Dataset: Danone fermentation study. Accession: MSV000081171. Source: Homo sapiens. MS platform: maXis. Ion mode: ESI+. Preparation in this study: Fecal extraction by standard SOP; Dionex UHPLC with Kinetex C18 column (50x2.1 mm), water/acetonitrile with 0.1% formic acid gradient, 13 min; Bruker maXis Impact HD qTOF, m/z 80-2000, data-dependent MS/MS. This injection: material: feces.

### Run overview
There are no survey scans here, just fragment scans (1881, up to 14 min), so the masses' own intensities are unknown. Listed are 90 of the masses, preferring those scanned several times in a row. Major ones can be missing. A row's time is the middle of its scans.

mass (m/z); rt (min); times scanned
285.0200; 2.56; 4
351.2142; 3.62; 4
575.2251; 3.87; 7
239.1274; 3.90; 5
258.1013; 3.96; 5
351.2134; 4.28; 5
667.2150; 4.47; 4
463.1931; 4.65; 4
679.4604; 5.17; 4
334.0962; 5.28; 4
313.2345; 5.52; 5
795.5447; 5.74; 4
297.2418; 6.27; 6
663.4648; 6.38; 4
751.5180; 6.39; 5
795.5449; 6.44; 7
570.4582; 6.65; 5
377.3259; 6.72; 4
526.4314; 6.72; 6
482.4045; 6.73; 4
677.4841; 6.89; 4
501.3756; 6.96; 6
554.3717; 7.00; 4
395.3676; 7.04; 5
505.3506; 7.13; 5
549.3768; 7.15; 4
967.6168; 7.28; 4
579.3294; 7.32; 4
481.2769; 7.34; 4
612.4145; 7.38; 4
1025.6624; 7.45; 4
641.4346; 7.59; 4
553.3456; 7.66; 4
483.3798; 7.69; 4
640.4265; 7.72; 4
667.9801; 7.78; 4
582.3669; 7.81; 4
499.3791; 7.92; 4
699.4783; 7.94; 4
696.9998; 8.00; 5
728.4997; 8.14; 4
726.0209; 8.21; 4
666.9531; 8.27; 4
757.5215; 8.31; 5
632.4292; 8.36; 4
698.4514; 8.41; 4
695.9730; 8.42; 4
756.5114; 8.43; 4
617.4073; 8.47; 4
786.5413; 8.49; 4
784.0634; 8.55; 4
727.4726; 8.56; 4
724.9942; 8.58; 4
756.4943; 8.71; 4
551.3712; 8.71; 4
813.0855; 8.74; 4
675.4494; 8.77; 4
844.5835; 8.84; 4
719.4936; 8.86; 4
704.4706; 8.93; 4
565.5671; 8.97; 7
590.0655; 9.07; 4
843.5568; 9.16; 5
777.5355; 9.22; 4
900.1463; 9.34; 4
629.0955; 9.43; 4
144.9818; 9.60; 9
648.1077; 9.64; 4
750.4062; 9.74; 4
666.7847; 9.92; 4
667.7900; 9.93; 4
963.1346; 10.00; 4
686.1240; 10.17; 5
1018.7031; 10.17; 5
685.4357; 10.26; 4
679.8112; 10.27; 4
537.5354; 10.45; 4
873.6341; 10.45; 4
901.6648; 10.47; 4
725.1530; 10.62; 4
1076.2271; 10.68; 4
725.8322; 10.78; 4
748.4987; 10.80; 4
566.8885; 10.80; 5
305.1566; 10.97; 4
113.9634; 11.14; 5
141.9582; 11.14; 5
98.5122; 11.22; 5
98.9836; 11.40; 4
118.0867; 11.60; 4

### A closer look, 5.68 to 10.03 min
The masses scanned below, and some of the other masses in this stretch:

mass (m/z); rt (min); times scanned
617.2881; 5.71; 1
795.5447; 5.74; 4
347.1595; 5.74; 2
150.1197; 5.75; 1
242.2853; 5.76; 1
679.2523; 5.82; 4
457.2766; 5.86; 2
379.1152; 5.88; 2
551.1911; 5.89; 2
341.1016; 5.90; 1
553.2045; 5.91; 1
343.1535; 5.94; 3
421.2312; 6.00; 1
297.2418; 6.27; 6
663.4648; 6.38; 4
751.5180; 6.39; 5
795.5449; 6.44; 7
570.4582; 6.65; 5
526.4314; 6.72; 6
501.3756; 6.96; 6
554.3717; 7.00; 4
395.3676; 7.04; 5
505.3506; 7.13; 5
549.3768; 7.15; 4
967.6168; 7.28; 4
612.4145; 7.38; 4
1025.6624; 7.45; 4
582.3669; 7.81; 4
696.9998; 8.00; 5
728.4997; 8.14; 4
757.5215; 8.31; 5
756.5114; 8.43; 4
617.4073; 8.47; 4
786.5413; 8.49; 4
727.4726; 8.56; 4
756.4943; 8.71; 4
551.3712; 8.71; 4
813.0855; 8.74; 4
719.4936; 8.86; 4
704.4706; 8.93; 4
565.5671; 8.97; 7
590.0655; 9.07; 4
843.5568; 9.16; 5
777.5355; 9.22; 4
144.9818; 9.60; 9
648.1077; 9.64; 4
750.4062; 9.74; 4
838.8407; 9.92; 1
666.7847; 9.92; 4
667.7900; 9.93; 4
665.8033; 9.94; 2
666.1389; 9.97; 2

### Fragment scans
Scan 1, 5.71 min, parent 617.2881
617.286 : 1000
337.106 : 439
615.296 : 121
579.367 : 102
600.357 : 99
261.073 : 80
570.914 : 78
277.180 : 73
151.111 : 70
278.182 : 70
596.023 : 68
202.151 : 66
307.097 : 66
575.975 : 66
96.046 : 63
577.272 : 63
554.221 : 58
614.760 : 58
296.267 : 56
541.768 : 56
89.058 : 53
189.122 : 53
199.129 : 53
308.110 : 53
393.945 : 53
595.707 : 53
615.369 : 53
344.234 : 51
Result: Ion formula probably C38H42NaO6+. Another ion of the same compound would help confirm this.

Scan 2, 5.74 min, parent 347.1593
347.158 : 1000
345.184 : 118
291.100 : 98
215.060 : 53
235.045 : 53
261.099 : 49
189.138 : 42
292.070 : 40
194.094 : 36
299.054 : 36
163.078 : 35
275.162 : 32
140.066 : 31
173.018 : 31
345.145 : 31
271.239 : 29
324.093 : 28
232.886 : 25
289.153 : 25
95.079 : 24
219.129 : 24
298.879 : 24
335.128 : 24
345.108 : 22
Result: Ion formula probably C14H29NaO6P+. A better scan would help confirm this.

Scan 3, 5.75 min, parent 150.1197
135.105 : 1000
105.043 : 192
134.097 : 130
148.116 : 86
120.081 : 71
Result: Unassigned.

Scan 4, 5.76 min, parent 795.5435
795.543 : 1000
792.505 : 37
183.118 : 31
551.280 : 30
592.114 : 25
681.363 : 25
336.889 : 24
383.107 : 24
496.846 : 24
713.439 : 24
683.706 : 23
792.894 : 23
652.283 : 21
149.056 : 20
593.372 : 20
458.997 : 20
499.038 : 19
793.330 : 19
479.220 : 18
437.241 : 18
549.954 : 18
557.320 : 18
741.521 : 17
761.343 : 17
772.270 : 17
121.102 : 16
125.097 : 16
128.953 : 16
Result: Ion formula C39H80NaO14+; adduct and structure open. Another ion of the same compound would help confirm this.

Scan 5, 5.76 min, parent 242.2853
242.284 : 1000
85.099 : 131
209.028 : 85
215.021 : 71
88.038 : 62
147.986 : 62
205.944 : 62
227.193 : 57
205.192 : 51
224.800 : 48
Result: Ion formula C16H36N+; adduct and structure open. A better scan would help confirm this.

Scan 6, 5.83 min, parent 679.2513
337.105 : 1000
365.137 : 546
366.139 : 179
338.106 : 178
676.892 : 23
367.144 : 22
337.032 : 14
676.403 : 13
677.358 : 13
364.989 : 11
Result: Formula candidates: C33H44O13P+, score 0.17; C38H40NaO10+, score 0.09.

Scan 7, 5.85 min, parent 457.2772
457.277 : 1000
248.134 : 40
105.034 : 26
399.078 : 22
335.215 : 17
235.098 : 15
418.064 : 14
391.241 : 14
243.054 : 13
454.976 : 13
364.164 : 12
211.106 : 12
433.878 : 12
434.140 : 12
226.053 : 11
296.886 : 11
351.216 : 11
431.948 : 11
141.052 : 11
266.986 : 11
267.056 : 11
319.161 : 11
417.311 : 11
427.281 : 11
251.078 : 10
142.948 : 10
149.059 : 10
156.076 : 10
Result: Ion formula C22H42NaO8+; adduct and structure open. Another ion of the same compound would help confirm this.

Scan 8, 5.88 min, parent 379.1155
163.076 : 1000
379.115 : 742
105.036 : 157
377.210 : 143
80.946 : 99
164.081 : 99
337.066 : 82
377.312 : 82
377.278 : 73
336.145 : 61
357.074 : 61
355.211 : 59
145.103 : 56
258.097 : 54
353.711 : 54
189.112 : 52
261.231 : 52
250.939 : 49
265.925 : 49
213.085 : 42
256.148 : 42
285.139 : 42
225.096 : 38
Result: Ion formula probably C20H20NaO6+.
Peaks: m/z 163.076 C10H11O2+ | m/z 337.066 C17H14NaO6+ (loss of C3H6) | m/z 379.115 precursor

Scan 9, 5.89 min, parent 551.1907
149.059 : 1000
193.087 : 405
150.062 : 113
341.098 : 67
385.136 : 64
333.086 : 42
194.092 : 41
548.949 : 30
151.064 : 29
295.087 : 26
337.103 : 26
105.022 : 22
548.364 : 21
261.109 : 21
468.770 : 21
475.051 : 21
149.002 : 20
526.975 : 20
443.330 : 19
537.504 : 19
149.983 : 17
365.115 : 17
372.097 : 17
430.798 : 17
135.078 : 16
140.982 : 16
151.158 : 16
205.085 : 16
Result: Likely formula C30H30O10 ([M+H]+, ion C30H31O10+). A better scan would help confirm this.
Peaks: m/z 149.059 C9H9O2+
Chance of each structure for C30H30O10 [M+H]+: O=C(OCCOCCOC(=O)c1ccccc1C(=O)OCCOCCOC(=O)c1ccccc1)c1ccccc1 (in silico): 0.14 | not listed: 0.86

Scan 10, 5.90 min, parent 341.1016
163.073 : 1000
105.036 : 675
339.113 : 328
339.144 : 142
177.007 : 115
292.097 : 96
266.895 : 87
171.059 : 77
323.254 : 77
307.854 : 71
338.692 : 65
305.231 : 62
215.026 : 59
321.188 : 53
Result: Ion formula probably C19H17O6+. A better scan would help confirm this. Much of the strong signal is not assigned to this ion.

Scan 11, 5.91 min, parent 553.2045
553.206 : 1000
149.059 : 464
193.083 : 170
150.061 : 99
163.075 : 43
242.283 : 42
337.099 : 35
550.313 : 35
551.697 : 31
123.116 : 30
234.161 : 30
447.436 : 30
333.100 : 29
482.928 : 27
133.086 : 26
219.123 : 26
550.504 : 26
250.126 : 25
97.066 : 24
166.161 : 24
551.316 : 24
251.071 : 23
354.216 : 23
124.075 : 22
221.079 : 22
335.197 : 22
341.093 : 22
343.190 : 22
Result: Ion formula probably C28H34NaO10+.
Peaks: m/z 133.086 C6H13O3+ | m/z 149.059 C9H9O2+ | m/z 163.075 C10H11O2+ | m/z 193.083 C9H14NaO3+ | m/z 219.123 C10H19O5+ | m/z 251.071 C16H11O3+ | m/z 335.197 C21H28NaO2+ | m/z 343.190 C21H27O4+ | m/z 553.206 precursor

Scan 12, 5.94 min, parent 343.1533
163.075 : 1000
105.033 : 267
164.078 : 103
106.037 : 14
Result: [M+H]+ of C20H22O5; probably Di(propylene glycol) dibenzoate, CC(COCC(C)OC(=O)c1ccccc1)OC(=O)c1ccccc1 or a near isomer.
Peaks: m/z 105.033 C7H5O+ | m/z 163.075 C10H11O2+
Chance of each structure for C20H22O5 [M+H]+: Di(propylene glycol) dibenzoate, CC(COCC(C)OC(=O)c1ccccc1)OC(=O)c1ccccc1: 0.34 | 2-(2-benzoyloxypropoxy)propyl benzoate, CC(COC(=O)c1ccccc1)OCC(C)OC(=O)c1ccccc1: 0.11 | 3-(3-benzoyloxypropoxy)propyl benzoate, O=C(OCCCOCCCOC(=O)c1ccccc1)c1ccccc1: 0.10 | 2-(1-benzoyloxypropan-2-yloxy)propyl benzoate, CC(COC(=O)c1ccccc1)OC(C)COC(=O)c1ccccc1: 0.09 | not listed: 0.36

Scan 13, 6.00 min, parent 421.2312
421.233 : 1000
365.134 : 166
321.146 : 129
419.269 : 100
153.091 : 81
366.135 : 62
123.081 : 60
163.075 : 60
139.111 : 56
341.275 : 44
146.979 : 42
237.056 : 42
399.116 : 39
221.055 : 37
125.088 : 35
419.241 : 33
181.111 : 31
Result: Ion formula probably C18H39NaO7P+.

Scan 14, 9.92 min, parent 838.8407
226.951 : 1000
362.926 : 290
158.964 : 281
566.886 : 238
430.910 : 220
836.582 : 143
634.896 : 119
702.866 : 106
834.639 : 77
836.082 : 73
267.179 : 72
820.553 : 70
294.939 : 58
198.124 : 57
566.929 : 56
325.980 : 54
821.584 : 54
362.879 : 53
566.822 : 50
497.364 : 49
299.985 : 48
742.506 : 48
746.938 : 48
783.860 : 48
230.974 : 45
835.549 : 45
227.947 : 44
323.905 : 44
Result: Reads as salt cluster ion. A better scan would help confirm this.

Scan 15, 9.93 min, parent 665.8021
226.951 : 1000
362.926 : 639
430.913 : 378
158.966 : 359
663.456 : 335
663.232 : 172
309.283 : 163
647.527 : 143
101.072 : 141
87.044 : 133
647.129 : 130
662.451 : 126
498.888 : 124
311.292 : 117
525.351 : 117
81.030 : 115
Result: Reads as inorganic or metal-containing ion.

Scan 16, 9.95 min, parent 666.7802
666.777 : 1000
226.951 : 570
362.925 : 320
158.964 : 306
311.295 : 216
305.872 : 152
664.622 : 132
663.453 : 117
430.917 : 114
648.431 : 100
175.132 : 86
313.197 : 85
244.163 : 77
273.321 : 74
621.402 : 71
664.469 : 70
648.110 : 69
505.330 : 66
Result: Reads as inorganic or metal-containing ion. A better scan would help confirm this.

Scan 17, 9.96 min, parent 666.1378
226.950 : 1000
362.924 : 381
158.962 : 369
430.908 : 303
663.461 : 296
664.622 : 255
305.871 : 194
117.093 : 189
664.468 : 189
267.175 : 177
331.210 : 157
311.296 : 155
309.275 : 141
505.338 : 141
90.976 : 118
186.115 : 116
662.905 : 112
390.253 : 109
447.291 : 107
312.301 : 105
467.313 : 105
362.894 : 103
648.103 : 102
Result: Reads as inorganic or metal-containing ion. A better scan would help confirm this.

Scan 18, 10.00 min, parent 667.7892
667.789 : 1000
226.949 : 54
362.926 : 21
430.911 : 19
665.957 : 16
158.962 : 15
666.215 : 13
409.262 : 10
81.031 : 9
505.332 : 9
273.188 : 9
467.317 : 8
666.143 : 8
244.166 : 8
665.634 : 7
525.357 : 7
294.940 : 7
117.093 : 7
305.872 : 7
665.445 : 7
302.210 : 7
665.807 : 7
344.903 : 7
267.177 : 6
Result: Reads as inorganic or metal-containing ion. A better scan would help confirm this.

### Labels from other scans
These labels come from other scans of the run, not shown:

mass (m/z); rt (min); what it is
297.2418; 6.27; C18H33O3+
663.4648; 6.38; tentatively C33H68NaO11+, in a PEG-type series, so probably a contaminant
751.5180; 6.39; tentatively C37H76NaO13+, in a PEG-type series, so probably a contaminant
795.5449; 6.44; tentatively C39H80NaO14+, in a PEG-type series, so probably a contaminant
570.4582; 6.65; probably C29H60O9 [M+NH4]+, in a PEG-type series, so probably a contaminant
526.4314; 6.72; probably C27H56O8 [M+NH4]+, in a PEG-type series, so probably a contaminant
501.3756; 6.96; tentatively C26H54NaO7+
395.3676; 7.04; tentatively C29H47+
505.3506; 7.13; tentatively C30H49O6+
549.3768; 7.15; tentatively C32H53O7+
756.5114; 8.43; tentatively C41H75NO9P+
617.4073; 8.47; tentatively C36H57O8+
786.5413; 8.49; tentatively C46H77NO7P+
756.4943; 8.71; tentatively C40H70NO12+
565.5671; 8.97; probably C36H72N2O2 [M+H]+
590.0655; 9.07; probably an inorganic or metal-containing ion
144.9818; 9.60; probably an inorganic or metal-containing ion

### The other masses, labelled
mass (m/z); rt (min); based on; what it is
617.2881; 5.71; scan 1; tentatively C38H42NaO6+
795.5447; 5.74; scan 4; probably C39H80NaO14+
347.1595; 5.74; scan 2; tentatively C14H29NaO6P+
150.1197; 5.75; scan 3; unknown
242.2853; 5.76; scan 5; probably C16H36N+
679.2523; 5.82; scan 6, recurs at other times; unknown (perhaps background, or a peak's tail)
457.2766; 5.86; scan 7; probably C22H42NaO8+
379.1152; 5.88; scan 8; tentatively C20H20NaO6+
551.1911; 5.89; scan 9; probably C30H30O10 [M+H]+
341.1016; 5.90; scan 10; tentatively C19H17O6+ (the spectrum may be mixed)
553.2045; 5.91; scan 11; tentatively C28H34NaO10+
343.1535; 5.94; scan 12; likely Di(propylene glycol) dibenzoate or an isomer, C20H22O5 [M+H]+, usually a lab contaminant
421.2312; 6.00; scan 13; tentatively C18H39NaO7P+
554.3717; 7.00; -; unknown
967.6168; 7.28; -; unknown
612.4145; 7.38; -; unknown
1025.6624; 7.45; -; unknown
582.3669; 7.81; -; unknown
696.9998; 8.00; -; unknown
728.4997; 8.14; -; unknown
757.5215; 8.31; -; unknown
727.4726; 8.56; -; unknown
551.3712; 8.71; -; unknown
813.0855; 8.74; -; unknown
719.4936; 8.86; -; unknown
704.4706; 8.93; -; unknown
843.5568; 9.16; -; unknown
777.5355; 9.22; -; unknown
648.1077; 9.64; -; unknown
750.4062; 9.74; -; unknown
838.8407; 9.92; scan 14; probably a salt cluster ion
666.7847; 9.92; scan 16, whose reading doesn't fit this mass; unknown
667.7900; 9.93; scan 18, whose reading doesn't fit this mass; unknown
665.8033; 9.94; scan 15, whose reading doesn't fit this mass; unknown
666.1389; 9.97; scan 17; probably an inorganic or metal-containing ion